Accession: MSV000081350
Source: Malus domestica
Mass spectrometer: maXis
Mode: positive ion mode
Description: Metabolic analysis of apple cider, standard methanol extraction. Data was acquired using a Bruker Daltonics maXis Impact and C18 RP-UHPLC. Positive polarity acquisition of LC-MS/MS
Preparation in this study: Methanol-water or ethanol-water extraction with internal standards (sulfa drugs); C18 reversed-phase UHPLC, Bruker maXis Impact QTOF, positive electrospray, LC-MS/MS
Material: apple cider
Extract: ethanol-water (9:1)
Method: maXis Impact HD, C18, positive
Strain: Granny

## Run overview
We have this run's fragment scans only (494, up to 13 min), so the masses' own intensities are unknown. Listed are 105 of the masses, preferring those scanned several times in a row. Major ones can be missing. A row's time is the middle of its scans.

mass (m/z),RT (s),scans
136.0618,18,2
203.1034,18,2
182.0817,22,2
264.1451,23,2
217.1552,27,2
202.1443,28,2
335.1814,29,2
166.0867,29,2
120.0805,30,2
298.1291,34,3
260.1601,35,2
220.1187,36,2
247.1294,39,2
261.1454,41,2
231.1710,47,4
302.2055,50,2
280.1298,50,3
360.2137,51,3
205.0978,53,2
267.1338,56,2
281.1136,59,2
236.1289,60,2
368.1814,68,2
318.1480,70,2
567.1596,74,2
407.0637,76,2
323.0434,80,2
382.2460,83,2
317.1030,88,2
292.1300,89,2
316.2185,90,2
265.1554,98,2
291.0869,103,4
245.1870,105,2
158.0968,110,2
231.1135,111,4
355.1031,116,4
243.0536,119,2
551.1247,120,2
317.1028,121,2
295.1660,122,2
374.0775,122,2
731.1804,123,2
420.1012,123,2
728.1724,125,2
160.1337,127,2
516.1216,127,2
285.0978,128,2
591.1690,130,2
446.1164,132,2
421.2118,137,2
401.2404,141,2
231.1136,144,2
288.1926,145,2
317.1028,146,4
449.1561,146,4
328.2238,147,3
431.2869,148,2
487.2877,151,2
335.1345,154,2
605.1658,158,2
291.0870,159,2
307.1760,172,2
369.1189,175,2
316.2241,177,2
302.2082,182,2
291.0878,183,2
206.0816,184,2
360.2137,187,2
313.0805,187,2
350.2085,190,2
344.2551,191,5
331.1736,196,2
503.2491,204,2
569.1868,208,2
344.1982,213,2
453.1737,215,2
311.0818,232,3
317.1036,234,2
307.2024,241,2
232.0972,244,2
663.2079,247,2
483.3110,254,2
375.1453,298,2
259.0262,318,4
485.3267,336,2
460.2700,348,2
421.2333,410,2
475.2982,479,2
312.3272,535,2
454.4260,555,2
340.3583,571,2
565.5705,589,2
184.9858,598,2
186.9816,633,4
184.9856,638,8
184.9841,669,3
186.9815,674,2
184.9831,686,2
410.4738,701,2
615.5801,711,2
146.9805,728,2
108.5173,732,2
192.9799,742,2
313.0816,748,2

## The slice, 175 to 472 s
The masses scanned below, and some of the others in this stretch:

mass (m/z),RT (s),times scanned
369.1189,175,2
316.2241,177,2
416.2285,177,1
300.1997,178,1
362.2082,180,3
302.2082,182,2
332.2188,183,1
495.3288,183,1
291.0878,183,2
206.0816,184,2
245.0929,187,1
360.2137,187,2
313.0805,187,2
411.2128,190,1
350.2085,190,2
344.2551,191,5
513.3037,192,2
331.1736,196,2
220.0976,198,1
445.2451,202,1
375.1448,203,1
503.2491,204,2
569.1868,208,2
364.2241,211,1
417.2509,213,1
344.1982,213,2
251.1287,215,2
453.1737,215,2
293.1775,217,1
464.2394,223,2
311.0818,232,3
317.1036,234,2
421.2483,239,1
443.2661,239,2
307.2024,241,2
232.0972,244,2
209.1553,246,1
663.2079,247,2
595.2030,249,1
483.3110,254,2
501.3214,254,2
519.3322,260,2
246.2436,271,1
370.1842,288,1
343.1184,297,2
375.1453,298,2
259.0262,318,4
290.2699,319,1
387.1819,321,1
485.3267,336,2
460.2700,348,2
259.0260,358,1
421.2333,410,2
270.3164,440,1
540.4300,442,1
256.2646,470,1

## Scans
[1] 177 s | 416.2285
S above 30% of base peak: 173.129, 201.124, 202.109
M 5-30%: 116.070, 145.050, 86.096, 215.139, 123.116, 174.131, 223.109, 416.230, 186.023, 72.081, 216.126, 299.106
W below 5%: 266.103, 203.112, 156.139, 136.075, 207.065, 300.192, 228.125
Composition C20H34NO8+; not identified further. A better scan would help confirm this. Much of the strong signal is not assigned to this ion.

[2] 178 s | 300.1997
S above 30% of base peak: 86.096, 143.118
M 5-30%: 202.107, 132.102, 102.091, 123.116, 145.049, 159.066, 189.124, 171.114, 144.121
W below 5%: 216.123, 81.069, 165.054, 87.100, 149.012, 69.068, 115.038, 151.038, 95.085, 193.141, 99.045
By mass alone: 143.118 C7H15N2O+, 123.116 C9H15+, 86.096 C5H12N+. No formula scored well. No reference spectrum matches.

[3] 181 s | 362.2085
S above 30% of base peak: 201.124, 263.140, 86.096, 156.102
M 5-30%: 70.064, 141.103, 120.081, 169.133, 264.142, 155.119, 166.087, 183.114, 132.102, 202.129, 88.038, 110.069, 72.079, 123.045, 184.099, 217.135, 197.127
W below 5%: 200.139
Peaks explained: 263.140 C14H19N2O3+, 201.124 C9H17N2O3+, 156.102 C8H14NO2+, 86.096 C5H12N+. Ion formula probably C19H28N3O4+.
Structure candidates for C19H27N3O4 [M+H]+, most likely first:
Val-Pro-Phe, CC(C)C(N)C(=O)N1CCCC1C(=O)NC(Cc1ccccc1)C(=O)O, p=12%
not listed, p=88%

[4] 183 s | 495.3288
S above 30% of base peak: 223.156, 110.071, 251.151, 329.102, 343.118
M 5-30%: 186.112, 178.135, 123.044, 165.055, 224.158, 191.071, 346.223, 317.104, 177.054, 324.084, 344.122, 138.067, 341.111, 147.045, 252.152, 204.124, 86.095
Assigned product ions: 251.151 C12H19N4O2+, 186.112 C9H16NO3+, 123.044 C7H7O2+, 110.071 C5H8N3+. Ion C24H43N6O5+, likely [M+H]+ of C24H42N6O5; structure open.

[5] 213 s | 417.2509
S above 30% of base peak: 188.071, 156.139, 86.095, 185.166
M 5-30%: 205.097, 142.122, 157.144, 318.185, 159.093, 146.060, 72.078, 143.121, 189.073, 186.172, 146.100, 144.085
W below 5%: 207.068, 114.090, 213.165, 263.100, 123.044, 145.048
Ion C22H33N4O4+, likely [M+H]+ of C22H32N4O4; structure open.
Structure candidates for C22H32N4O4 [M+H]+, most likely first:
CCC(C)C(NC(=O)C(N)C(C)C)C(=O)NC(Cc1c[nH]c2ccccc12)C(=O)O, p=14%
CC(C)CC(NC(=O)C(N)C(C)C)C(=O)NC(Cc1c[nH]c2ccccc12)C(=O)O, p=12%
CC(C)CC(N)C(=O)NC(C(=O)NC(Cc1c[nH]c2ccccc12)C(=O)O)C(C)C, p=12%
CCC(C)C(N)C(=O)NC(C(=O)NC(Cc1c[nH]c2ccccc12)C(=O)O)C(C)C, p=11%
not listed, p=51%

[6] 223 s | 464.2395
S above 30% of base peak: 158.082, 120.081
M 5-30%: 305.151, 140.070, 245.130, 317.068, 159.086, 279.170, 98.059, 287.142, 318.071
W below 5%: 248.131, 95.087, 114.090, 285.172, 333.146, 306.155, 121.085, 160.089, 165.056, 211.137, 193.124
By mass alone: 158.082 C7H12NO3+, 120.081 C8H10N+. No formula scored well. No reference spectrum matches.

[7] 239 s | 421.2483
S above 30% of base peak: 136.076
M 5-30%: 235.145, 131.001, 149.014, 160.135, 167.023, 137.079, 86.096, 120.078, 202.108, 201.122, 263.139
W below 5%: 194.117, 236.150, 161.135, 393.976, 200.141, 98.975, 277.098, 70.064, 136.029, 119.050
By mass alone: 136.076 C8H10NO+, 86.096 C5H12N+. No formula scored well. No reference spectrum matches.

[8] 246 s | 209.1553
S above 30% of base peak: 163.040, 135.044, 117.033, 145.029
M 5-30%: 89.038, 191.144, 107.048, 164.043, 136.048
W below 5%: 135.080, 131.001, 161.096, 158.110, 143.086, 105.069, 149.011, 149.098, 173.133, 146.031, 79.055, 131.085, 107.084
Composition C13H21O2+; not identified further. A better scan would help confirm this. Much of the strong signal is not assigned to this ion.

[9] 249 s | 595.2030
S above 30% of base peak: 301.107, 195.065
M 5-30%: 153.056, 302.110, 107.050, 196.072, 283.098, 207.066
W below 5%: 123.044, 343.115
Ion C28H35O14+, likely [M+H]+ of C28H34O14; structure open.

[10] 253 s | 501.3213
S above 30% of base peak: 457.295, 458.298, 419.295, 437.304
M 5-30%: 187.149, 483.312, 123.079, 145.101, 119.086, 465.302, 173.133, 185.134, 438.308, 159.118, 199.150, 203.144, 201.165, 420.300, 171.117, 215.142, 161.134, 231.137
Mass differences fit CH2O2 + H2O to 437.304. Assigned ions: 457.295 C28H41O5+, 437.304 C29H41O3+, 419.295 C29H39O2+. Ion C30H45O6+, likely [M+H]+ of C30H44O6; structure open.

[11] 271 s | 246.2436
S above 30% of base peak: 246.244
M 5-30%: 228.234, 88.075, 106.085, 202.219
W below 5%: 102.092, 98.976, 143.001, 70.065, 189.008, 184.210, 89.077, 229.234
Composition C14H32NO2+; not identified further. A better scan would help confirm this.

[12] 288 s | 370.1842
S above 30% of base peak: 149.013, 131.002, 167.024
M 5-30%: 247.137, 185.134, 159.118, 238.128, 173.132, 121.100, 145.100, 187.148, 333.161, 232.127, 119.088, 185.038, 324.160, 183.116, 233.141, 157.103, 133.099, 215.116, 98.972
By mass alone: 173.132 C13H17+, 145.100 C11H13+, 121.100 C9H13+. No formula scored well. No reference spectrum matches.

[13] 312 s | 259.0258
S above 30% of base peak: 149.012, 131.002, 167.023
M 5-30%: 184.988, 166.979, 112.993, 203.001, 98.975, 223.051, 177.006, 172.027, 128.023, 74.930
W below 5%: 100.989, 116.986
Reads as metal adduct ion.

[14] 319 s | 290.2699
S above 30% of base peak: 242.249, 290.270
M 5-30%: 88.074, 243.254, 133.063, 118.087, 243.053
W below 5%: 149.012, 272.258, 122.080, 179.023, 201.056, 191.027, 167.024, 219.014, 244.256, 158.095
Ion formula probably C16H36NO3+. A better scan would help confirm this.

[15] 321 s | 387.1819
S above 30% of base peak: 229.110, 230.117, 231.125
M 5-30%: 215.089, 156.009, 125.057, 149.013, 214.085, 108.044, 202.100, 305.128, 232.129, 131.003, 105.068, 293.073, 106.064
Composition C22H27O6+; not identified further. A better scan would help confirm this.

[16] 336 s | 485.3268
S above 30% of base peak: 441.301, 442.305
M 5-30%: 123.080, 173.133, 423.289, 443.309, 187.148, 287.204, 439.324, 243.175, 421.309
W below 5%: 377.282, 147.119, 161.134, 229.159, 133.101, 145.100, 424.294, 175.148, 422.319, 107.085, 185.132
Assigned ions: 441.301 C28H41O4+, 423.289 C28H39O3+, 173.133 C13H17+, 123.080 C8H11O+. Ion C30H45O5+, likely [M+H]+ of C30H44O5; structure open.
Structure candidates for C30H44O5 [M+H]+, most likely first:
CC1(C(=O)O)CCC2(C)CCC3(C)C(=CC(=O)C4C5(C)CCC(=O)OC(C)(C)C5CCC43C)C2C1, p=9%
CC1(C(=O)O)CCC2(C)CCC3(C)C(CC(=O)C4C5(C)C=C(O)C(=O)C(C)(C)C5CCC43C)C2C1, p=5%
not listed, p=86%

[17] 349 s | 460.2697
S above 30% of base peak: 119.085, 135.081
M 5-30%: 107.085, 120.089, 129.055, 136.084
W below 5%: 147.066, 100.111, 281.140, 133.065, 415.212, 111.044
By mass alone: 135.081 C9H11O+, 129.055 C6H9O3+, 119.085 C9H11+, 107.085 C8H11+. No formula scored well. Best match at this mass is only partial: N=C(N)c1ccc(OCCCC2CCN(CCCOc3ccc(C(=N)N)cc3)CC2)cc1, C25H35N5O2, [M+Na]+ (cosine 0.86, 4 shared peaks).

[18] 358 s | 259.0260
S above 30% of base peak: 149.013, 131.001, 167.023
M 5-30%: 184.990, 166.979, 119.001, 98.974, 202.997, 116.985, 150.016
Reads as metal adduct ion.

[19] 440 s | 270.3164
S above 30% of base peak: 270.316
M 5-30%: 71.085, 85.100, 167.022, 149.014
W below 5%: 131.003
Composition C18H40N+; not identified further.

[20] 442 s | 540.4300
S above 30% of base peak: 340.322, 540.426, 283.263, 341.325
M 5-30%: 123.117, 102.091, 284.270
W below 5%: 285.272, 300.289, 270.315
Ion C31H58NO6+, likely [M+H]+ of C31H57NO6; structure open. Likely class: Fatty Acyls.
Structure candidates for C31H57NO6 [M+H]+, most likely first:
CCCCCCCCCCCCCCCC(=O)OCCN1C(C)(C)CC(OC(=O)CCC(=O)O)CC1(C)C (in silico), p=23%
not listed, p=77%

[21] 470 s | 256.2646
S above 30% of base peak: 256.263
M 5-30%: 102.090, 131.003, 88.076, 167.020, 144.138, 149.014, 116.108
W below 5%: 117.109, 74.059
Composition C16H34NO+; not identified further. A better scan would help confirm this.

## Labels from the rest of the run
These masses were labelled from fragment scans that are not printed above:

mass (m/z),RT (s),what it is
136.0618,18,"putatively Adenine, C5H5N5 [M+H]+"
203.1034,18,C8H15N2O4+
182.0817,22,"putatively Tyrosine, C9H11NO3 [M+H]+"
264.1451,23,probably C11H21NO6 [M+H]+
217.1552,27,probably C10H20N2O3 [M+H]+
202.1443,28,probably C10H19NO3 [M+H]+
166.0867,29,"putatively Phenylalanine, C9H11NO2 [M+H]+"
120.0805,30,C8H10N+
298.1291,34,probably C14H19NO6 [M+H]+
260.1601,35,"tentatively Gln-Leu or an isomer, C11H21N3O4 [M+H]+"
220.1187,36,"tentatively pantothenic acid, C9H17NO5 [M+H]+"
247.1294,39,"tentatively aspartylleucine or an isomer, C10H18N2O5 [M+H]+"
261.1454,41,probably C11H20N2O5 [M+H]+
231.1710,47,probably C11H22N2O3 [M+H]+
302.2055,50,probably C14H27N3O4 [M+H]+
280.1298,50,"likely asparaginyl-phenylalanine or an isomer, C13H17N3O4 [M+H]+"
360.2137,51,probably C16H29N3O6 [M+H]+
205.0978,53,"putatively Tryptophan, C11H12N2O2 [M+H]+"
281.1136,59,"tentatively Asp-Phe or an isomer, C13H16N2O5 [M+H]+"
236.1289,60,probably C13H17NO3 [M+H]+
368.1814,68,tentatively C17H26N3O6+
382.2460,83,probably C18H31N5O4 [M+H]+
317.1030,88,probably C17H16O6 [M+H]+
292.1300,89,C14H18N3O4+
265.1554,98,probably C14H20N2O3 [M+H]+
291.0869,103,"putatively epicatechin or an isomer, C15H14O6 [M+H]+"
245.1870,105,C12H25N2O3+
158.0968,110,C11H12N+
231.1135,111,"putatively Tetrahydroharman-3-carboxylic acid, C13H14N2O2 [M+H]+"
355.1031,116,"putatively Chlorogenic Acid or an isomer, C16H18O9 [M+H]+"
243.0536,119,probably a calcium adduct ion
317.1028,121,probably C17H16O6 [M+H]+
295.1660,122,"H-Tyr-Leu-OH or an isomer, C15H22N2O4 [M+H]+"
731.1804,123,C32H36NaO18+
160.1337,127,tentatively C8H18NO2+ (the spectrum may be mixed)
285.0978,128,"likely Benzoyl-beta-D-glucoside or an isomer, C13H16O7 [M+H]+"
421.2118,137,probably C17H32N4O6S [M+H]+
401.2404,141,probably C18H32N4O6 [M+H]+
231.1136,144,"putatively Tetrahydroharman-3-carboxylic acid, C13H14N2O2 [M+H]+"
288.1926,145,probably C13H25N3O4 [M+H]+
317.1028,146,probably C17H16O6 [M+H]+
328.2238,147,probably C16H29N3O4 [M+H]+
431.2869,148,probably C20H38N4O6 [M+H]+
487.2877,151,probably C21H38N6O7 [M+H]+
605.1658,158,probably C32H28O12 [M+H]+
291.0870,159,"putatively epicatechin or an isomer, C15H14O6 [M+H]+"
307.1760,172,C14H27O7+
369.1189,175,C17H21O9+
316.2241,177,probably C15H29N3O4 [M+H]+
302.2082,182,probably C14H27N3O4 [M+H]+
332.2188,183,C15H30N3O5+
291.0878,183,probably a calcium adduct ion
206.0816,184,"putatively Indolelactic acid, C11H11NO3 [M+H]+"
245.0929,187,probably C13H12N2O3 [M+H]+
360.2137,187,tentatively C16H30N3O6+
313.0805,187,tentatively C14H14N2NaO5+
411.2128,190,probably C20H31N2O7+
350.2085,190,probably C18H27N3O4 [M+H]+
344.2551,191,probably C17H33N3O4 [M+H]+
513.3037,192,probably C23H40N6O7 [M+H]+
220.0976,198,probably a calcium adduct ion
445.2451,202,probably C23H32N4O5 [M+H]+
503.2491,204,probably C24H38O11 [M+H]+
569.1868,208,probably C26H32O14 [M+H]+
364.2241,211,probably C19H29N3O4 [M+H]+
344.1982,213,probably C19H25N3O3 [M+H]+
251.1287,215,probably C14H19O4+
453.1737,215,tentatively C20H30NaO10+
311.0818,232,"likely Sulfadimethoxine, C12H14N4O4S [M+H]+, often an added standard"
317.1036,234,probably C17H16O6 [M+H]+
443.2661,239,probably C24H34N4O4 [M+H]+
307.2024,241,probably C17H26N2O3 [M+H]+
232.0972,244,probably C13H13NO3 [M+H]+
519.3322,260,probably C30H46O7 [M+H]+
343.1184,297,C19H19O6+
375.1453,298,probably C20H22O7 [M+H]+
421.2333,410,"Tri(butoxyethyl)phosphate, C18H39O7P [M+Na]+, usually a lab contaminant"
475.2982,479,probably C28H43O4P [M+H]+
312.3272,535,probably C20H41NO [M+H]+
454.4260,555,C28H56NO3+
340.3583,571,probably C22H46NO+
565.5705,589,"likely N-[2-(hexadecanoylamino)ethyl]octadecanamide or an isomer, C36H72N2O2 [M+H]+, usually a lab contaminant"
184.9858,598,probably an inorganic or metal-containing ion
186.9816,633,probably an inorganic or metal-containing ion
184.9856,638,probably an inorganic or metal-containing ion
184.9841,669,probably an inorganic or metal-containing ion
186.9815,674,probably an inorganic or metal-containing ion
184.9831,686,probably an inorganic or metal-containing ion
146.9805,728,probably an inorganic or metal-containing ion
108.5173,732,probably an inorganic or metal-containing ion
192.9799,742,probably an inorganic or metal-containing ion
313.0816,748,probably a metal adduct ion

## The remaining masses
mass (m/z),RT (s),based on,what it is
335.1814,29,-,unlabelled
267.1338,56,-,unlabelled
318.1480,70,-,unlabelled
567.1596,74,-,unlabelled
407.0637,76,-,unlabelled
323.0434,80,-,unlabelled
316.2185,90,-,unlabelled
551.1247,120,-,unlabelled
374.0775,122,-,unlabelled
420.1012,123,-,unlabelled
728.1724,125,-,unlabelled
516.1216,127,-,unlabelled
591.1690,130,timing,probably [2M+Na]+ of the molecule that gives 285.0978 (likely Benzoyl-beta-D-glucoside or an isomer)
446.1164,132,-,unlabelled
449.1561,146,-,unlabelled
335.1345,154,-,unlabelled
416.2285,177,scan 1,probably C20H34NO8+ (the spectrum may be mixed)
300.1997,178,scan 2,unlabelled
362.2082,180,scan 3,tentatively C19H28N3O4+
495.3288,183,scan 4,probably C24H42N6O5 [M+H]+
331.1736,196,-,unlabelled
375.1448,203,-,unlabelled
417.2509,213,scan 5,probably C22H32N4O4 [M+H]+
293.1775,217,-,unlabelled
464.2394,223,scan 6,unlabelled
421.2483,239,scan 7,unlabelled
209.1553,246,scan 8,probably C13H21O2+ (the spectrum may be mixed)
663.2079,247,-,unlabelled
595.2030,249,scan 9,probably C28H34O14 [M+H]+
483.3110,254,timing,probably [M+H-H2O]+ of the molecule that gives 501.3214 (C30H44O6)
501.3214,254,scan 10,probably C30H44O6 [M+H]+
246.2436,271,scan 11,probably C14H32NO2+
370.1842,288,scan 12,unlabelled
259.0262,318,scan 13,probably a metal adduct ion
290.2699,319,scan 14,tentatively C16H36NO3+
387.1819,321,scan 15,probably C22H27O6+
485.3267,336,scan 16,probably C30H44O5 [M+H]+
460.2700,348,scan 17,unlabelled
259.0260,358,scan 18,probably a metal adduct ion
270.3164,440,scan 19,probably C18H40N+
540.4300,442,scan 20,probably C31H57NO6 [M+H]+
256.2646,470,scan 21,probably C16H34NO+
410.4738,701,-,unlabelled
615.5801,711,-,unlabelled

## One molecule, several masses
- At 128 s, 2 masses probably come from one molecule, likely Benzoyl-beta-D-glucoside or an isomer (C13H16O7): 285.0978 [M+H]+ and 591.1690 [2M+Na]+.
- At 254 s, 2 masses probably come from one molecule, C30H44O6: 501.3214 [M+H]+ and 483.3110 [M+H-H2O]+.